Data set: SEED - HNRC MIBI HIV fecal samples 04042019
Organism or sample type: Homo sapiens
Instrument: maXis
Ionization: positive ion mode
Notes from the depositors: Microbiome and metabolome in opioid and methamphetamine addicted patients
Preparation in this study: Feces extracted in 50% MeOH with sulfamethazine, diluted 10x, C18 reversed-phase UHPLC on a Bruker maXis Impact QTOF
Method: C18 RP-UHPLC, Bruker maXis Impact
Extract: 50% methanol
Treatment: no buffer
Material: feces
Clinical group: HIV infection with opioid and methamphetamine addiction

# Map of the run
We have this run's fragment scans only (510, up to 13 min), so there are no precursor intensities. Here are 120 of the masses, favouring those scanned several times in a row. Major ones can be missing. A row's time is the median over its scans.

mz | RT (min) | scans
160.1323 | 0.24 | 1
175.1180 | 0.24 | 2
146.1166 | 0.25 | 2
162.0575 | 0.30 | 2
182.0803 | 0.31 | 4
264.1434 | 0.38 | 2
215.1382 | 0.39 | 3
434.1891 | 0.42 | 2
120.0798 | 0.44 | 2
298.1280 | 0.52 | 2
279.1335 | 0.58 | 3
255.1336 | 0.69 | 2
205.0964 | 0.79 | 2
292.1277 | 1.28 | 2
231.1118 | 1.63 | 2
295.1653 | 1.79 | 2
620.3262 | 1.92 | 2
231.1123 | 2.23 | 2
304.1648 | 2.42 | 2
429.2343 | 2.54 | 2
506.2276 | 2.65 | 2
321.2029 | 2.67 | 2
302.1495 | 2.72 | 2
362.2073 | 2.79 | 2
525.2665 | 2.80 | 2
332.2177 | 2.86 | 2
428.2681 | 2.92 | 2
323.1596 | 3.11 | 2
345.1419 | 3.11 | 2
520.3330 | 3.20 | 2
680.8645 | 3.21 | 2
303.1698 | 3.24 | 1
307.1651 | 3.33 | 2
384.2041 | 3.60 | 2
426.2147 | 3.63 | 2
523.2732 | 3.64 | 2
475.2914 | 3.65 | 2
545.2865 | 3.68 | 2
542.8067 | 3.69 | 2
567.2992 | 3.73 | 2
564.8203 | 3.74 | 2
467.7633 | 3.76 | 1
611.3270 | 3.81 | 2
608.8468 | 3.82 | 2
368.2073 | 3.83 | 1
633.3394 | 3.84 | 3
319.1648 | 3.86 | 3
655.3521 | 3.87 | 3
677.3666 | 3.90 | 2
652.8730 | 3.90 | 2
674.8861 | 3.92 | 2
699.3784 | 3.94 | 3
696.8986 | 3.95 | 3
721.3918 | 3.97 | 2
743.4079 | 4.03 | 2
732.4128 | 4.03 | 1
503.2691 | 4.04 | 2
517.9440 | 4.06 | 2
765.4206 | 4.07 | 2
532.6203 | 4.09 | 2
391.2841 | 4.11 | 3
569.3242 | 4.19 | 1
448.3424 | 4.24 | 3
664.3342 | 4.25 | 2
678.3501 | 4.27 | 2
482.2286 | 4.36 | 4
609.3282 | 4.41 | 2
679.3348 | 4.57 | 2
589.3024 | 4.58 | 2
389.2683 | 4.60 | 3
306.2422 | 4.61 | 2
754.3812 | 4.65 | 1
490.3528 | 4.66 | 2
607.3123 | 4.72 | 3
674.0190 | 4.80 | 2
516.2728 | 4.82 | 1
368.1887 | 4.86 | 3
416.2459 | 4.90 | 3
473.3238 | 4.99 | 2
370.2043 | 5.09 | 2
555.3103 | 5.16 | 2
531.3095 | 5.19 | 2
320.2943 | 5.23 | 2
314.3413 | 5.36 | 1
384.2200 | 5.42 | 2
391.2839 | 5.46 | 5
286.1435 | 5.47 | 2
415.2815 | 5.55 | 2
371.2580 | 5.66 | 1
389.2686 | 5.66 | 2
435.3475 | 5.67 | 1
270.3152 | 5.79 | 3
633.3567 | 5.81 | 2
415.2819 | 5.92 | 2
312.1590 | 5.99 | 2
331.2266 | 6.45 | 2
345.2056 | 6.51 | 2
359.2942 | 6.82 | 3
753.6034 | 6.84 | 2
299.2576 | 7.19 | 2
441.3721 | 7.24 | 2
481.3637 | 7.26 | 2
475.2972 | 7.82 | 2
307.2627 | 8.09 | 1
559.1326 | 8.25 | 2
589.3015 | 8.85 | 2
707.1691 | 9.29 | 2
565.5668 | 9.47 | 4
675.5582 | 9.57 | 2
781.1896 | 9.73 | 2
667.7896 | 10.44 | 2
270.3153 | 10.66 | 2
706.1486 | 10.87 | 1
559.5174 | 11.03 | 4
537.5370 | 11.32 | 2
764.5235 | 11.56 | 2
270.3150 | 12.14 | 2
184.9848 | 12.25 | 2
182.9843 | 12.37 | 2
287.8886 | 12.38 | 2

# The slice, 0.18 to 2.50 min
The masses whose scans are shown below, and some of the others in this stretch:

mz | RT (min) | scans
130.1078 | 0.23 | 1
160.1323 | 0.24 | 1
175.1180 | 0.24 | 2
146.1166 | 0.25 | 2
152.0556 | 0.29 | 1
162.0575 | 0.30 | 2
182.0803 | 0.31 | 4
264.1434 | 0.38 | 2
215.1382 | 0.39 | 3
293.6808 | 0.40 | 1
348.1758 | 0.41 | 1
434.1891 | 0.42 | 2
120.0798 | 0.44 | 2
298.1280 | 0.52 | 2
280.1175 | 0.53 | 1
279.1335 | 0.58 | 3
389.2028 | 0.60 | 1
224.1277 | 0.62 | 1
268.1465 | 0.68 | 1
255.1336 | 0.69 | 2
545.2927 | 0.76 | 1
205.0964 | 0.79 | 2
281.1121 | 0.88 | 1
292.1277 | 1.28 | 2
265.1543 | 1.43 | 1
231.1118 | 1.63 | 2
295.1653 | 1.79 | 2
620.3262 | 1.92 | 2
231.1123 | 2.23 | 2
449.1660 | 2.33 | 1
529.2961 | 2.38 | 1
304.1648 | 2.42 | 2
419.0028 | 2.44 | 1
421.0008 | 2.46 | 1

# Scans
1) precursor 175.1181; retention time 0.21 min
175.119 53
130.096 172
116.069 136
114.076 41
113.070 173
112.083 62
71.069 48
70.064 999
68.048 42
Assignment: [M+H]+ of C6H14N4O2, probably Arginine, NC(N)=NCCCC(N)C(=O)O. Confidence 0.83. Likely class: Carboxylic acids and derivatives.
Ranked candidates for C6H14N4O2 [M+H]+:
  Arginine, NC(N)=NCCCC(N)C(=O)O, p=0.83
  something else, p=0.17
Fragment ions:
  175.119 C6H15N4O2+ (precursor)
  130.096 C5H12N3O+ (CH3NO lost)
  113.070 C5H9N2O+ (CH6N2O lost)
  70.064 C4H8N+
  68.048 C4H6N+

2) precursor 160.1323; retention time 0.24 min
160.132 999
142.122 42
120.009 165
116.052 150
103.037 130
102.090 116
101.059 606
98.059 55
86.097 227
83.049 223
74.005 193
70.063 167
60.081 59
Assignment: Tentative composition C8H18NO2+. Confidence 0.89.
Fragment ions:
  160.132 C8H18NO2+ (precursor)
  142.122 C8H16NO+ (H2O lost)
  102.090 C5H12NO+ (C3H6O lost)
  101.059 C5H9O2+ (C3H9N lost)
  98.059 C5H8NO+
  86.097 C5H12N+ (C3H6O2 lost)
  83.049 C5H7O+
  60.081 C3H10N+

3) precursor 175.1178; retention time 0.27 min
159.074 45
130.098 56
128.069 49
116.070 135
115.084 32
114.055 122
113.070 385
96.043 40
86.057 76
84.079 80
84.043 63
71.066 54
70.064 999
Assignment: [M+H]+ of C6H14N4O2, probably Arginine, NC(N)=NCCCC(N)C(=O)O. Confidence 0.84. Likely class: Carboxylic acids and derivatives.
Ranked candidates for C6H14N4O2 [M+H]+:
  Arginine, NC(N)=NCCCC(N)C(=O)O, p=0.84
  something else, p=0.16
Fragment ions:
  130.098 C5H12N3O+ (CH3NO lost)
  116.070 C5H10NO2+ (CH5N3 lost)
  113.070 C5H9N2O+ (CH6N2O lost)
  84.079 C5H10N+ (CH5N3O2 lost)
  70.064 C4H8N+

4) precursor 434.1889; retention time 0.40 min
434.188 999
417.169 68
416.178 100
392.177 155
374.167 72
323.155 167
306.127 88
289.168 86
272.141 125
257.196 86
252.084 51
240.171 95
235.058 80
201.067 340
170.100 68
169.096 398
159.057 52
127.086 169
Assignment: Likely formula C17H31N5O4S2 ([M+H]+, ion C17H32N5O4S2+). Confidence 0.83. Likely class: Carboxylic acids and derivatives.
Fragment ions:
  434.188 C17H32N5O4S2+ (precursor)
  416.178 C17H30N5O3S2+ (H2O lost)
  392.177 C15H30N5O3S2+ (C2H2O lost)
  323.155 C12H27N4O2S2+
  289.168 C12H25N4O2S+
  272.141 C12H22N3O2S+
  257.196 C12H25N4O2+
  235.058 C10H9N3O4+•
  201.067 C8H13N2O2S+
  169.096 C8H13N2O2+
  159.057 C6H11N2OS+
  127.086 C6H11N2O+

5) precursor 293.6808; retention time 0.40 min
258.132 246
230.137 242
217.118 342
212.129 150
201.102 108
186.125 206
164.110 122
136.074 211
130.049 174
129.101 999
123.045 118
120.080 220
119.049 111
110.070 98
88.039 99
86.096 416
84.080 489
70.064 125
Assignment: Fragments with one fitting formula: 88.039 C3H6NO2+, 86.096 C5H12N+, 84.080 C5H10N+, 70.064 C4H8N+. Often a marker: 86.096 (leucine or isoleucine immonium), 84.080 (lysine or pipecolate immonium); isomers are possible.

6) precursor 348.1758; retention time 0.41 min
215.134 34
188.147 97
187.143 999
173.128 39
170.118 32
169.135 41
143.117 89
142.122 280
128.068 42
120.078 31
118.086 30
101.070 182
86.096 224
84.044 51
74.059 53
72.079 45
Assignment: Tentatively Ile-Thr-Asp, CCC(C)C(N)C(=O)NC(C(=O)NC(CC(=O)O)C(=O)O)C(C)O or a related isomer (C14H25N3O7, [M+H]+). Confidence 0.50. Likely class: Polypeptides.
Fragment ions:
  187.143 C9H19N2O2+
  143.117 C7H15N2O+
  142.122 C8H16NO+
  101.070 C4H9N2O+
  86.096 C5H12N+
  84.044 C4H6NO+
  74.059 C3H8NO+

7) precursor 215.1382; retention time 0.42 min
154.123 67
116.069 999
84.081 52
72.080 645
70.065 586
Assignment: Likely Valylproline, CC(C)C(N)C(=O)N1CCCC1C(=O)O or a close isomer (C10H18N2O3, [M+H]+). Confidence 0.76. Likely class: Carboxylic acids and derivatives.
Fragment ions:
  84.081 C5H10N+
  72.080 C4H10N+
  70.065 C4H8N+

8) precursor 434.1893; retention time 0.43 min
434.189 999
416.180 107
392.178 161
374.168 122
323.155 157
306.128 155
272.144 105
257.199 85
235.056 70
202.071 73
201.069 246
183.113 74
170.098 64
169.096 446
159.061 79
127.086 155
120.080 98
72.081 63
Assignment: Likely formula C17H31N5O4S2 ([M+H]+, ion C17H32N5O4S2+). This scan alone may not settle the call. Confidence 0.81.
Fragment ions:
  434.189 C17H32N5O4S2+ (precursor)
  323.155 C12H27N4O2S2+
  306.128 C12H24N3O2S2+
  183.113 C9H15N2O2+
  169.096 C8H13N2O2+
  127.086 C6H11N2O+
  120.080 C8H10N+
  72.081 C4H10N+

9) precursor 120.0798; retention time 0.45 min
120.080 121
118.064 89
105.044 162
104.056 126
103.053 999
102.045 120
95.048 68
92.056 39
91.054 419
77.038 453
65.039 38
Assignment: Mass differences fit NH3 to 103.053. Fragments with one fitting formula: 118.064 C8H8N+, 103.053 C8H7+, 91.054 C7H7+, 77.038 C6H5+. Often a marker: 91.054 (benzyl or tropylium); isomers are possible.

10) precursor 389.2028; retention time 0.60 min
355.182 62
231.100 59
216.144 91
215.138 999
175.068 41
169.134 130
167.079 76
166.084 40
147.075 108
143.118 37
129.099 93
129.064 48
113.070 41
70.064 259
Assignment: Likely formula C16H28N4O7 ([M+H]+, ion C16H29N4O7+). Confidence 0.83.
Ranked candidates for C16H28N4O7 [M+H]+:
  CC(C)C(NC(=O)C1CCCN1C(=O)C(CO)NC(=O)C(N)CO)C(=O)O (in silico), p=0.17
  CC(C)C(NC(=O)C1CCCN1)C(=O)NC(CO)C(=O)NC(CO)C(=O)O (in silico), p=0.03
  something else, p=0.80
Fragment ions:
  231.100 C14H15O3+
  215.138 C10H19N2O3+
  147.075 C5H11N2O3+
  129.064 C5H9N2O2+
  113.070 C5H9N2O+
  70.064 C4H8N+

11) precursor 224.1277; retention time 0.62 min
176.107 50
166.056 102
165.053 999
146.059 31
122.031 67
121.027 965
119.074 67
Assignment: Likely formula C12H18NO3 ([M]+, ion C12H18NO3+). Confidence 0.76.
Ranked candidates for C12H18NO3 [M]+:
  4-Hydroxybenzoylcholine, C[N+](C)(C)CCOC(=O)c1ccc(O)cc1, p=0.31
  something else, p=0.69
Fragment ions:
  176.107 C11H14NO+ (CH4O2 lost)
  165.053 C9H9O3+ (C3H9N lost)
  121.027 C7H5O2+

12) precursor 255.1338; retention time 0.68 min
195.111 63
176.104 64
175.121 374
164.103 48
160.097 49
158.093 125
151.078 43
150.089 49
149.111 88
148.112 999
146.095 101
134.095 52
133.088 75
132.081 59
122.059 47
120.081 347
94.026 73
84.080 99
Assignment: Likely formula C12H18N2O4 ([M+H]+, ion C12H19N2O4+). Confidence 0.89.
Fragment ions:
  195.111 C10H15N2O2+ (C2H4O2 lost)
  175.121 C11H15N2+ (CH4O4 lost)
  148.112 C10H14N+
  146.095 C10H12N+
  134.095 C9H12N+
  132.081 C9H10N+
  122.059 C7H8NO+
  120.081 C8H10N+
  84.080 C5H10N+

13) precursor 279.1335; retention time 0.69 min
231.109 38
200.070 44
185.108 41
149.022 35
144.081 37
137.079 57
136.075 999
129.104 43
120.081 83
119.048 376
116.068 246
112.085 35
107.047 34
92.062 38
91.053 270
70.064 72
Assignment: Likely formula C14H18N2O4 ([M+H]+, ion C14H19N2O4+). Confidence 0.83. Likely class: Carboxylic acids and derivatives. This scan alone may not settle the call.
Fragment ions:
  200.070 C12H10NO2+
  136.075 C8H10NO+
  119.048 C8H7O+
  70.064 C4H8N+

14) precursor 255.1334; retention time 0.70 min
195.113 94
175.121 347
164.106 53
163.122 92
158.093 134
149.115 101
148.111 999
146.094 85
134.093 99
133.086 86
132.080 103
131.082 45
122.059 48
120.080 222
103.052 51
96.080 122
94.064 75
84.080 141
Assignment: Likely formula C12H18N2O4 ([M+H]+, ion C12H19N2O4+). Confidence 0.89.
Fragment ions:
  195.113 C10H15N2O2+ (C2H4O2 lost)
  175.121 C11H15N2+ (CH4O4 lost)
  164.106 C10H14NO+ (C2H5NO3 lost)
  163.122 C10H15N2+ (C2H4O4 lost)
  148.111 C10H14N+
  132.080 C9H10N+
  122.059 C7H8NO+
  120.080 C8H10N+
  96.080 C6H10N+
  94.064 C6H8N+
  84.080 C5H10N+

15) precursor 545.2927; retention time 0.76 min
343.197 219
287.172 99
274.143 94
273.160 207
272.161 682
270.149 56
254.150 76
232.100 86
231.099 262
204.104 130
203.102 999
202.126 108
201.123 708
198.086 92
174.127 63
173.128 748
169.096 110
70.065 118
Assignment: Likely formula C23H40N6O9 ([M+H]+, ion C23H41N6O9+). Confidence 0.85. Likely class: Polypeptides.
Ranked candidates for C23H40N6O9 [M+H]+:
  CC(NC(=O)C(NC(=O)C(N)C(C)O)C(C)C)C(=O)NC(C)C(=O)N1CCCC1C(=O)NC(CO)C(=O)O, p=0.46
  something else, p=0.54
Fragment ions:
  274.143 C16H20NO3+
  201.123 C9H17N2O3+
  198.086 C8H12N3O3+
  174.127 C12H16N+
  173.128 C8H17N2O2+
  169.096 C8H13N2O2+
  70.065 C4H8N+

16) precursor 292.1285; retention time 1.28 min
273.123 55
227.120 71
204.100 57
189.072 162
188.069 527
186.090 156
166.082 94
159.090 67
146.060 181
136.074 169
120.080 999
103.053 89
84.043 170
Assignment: Composition C14H18N3O4+; not identified further. Confidence 0.96. Likely class: Carboxylic acids and derivatives. This scan alone may not settle the call.
Fragment ions:
  204.100 C12H14NO2+ (C2H4N2O2 lost)
  188.069 C11H10NO2+
  186.090 C12H12NO+
  166.082 C4H12N3O4+
  146.060 C9H8NO+
  136.074 C8H10NO+
  120.080 C8H10N+
  103.053 C8H7+
  84.043 C4H6NO+

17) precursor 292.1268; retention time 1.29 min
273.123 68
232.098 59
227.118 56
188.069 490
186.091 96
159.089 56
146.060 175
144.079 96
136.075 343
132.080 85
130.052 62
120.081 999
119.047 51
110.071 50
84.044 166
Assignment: Fragments with one fitting formula: 144.079 C10H10N+, 136.075 C8H10NO+, 132.080 C9H10N+, 120.081 C8H10N+, 84.044 C4H6NO+. Often a marker: 136.075 (tyrosine immonium), 120.081 (phenylalanine immonium), 84.044 (glutamate or glutamine fragment); isomers are possible.

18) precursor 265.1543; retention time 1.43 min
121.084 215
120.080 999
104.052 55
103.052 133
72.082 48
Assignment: Tentatively Phenylalanylvaline, CC(C)C(NC(=O)C(N)Cc1ccccc1)C(=O)O or a related isomer (C14H20N2O3, [M+H]+). Confidence 0.69. Likely class: Carboxylic acids and derivatives.
Ranked candidates for C14H20N2O3 [M+H]+:
  Phenylalanylvaline, CC(C)C(NC(=O)C(N)Cc1ccccc1)C(=O)O, p=0.35
  Valylphenylalanine, CC(C)C(N)C(=O)NC(Cc1ccccc1)C(=O)O, p=0.04
  something else, p=0.61
Fragment ions:
  120.080 C8H10N+

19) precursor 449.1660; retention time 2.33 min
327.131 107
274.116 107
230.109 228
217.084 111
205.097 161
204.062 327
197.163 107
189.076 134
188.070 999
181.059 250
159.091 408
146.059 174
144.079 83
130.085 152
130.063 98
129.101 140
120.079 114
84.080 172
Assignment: Tentative composition C20H25N4O8+. Confidence 0.59.
Ranked candidates for C20H24N4O8 [M+H]+:
  NC(CC(=O)O)C(=O)NC(CCC(=O)O)C(=O)NC(Cc1c[nH]c2ccccc12)C(=O)O, p=0.20
  NC(CCC(=O)O)C(=O)NC(CC(=O)O)C(=O)NC(Cc1c[nH]c2ccccc12)C(=O)O, p=0.13
  something else, p=0.67
Fragment ions:
  327.131 C18H19N2O4+
  274.116 C14H16N3O3+
  217.084 C13H13O3+
  188.070 C11H10NO2+
  181.059 C8H9N2O3+
  159.091 C10H11N2+
  146.059 C9H8NO+
  144.079 C10H10N+
  130.085 C6H12NO2+
  129.101 C6H13N2O+
  120.079 C8H10N+
  84.080 C5H10N+

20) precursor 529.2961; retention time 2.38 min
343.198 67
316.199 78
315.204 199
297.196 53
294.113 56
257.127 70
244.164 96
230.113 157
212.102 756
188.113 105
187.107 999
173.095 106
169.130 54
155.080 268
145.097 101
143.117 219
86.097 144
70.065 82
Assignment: Fragments with one fitting formula: 143.117 C7H15N2O+, 86.097 C5H12N+, 70.065 C4H8N+.

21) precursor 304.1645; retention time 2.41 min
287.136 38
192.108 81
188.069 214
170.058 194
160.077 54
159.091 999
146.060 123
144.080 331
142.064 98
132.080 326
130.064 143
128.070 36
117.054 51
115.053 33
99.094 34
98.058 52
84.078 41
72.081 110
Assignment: Likely tryptophylvaline, CC(C)C(NC(=O)C(N)Cc1c[nH]c2ccccc12)C(=O)O or a close isomer (C16H21N3O3, [M+H]+). Confidence 0.71. Likely class: Carboxylic acids and derivatives.
Fragment ions:
  188.069 C11H10NO2+
  170.058 C11H8NO+
  159.091 C10H11N2+
  146.060 C9H8NO+
  144.080 C10H10N+
  142.064 C10H8N+
  132.080 C9H10N+
  130.064 C9H8N+
  117.054 C5H9O3+
  72.081 C4H10N+

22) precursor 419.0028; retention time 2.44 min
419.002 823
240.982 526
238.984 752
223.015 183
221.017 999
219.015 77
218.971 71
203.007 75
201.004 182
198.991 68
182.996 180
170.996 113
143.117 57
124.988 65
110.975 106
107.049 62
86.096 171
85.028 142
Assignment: Fragments with one fitting formula: 143.117 C7H15N2O+, 107.049 C7H7O+, 86.096 C5H12N+, 85.028 C4H5O2+. Often a marker: 86.096 (leucine or isoleucine immonium); isomers are possible.

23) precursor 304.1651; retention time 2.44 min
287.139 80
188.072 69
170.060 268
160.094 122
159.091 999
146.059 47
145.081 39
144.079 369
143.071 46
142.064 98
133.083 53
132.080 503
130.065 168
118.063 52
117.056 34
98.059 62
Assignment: Likely tryptophylvaline, CC(C)C(NC(=O)C(N)Cc1c[nH]c2ccccc12)C(=O)O or a close isomer (C16H21N3O3, [M+H]+). Confidence 0.72. Likely class: Carboxylic acids and derivatives.
Fragment ions:
  287.139 C16H19N2O3+ (NH3 lost)
  170.060 C11H8NO+
  159.091 C10H11N2+
  146.059 C9H8NO+
  144.079 C10H10N+
  142.064 C10H8N+
  132.080 C9H10N+
  130.065 C9H8N+
  98.059 C5H8NO+

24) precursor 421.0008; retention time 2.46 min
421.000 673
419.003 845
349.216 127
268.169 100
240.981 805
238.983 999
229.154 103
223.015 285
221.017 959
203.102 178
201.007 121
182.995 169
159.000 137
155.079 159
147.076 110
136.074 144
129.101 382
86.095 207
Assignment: Fragments with one fitting formula: 129.101 C6H13N2O+, 86.095 C5H12N+. Often a marker: 86.095 (leucine or isoleucine immonium); isomers are possible.

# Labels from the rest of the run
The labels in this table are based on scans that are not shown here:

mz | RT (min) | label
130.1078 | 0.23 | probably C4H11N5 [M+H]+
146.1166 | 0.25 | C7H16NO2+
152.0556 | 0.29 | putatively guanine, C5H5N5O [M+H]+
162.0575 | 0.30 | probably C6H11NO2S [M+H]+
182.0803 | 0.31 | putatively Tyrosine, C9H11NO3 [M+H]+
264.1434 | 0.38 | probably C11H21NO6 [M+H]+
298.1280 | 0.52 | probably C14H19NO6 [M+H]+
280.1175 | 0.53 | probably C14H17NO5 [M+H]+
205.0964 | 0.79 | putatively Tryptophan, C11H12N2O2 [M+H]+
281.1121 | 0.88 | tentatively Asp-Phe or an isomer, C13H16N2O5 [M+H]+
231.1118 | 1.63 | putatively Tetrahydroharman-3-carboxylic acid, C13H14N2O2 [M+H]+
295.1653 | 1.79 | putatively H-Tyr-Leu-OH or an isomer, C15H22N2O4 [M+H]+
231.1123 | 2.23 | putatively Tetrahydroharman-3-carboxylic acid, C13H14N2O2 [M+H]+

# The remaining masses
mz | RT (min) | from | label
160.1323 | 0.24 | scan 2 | tentatively C8H18NO2+
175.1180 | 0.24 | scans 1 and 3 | likely Arginine, C6H14N4O2 [M+H]+
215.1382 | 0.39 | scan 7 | likely Valylproline or an isomer, C10H18N2O3 [M+H]+
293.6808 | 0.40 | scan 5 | unassigned
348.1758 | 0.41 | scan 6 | tentatively Ile-Thr-Asp or an isomer, C14H25N3O7 [M+H]+
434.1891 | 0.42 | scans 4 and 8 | probably C17H31N5O4S2 [M+H]+
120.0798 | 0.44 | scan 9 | unassigned
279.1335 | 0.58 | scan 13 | probably C14H18N2O4 [M+H]+
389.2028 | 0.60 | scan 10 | probably C16H28N4O7 [M+H]+
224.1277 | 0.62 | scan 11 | probably C12H18NO3 [M]+
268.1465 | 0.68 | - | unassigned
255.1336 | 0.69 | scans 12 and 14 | probably C12H18N2O4 [M+H]+
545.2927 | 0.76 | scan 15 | probably C23H40N6O9 [M+H]+
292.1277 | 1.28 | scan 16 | probably C14H18N3O4+
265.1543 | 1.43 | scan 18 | tentatively Phenylalanylvaline or an isomer, C14H20N2O3 [M+H]+
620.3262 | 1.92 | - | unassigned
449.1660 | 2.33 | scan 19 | tentatively C20H25N4O8+
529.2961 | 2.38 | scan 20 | unassigned
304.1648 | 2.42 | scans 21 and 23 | likely tryptophylvaline or an isomer, C16H21N3O3 [M+H]+
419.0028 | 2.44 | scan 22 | unassigned
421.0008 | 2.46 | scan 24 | unassigned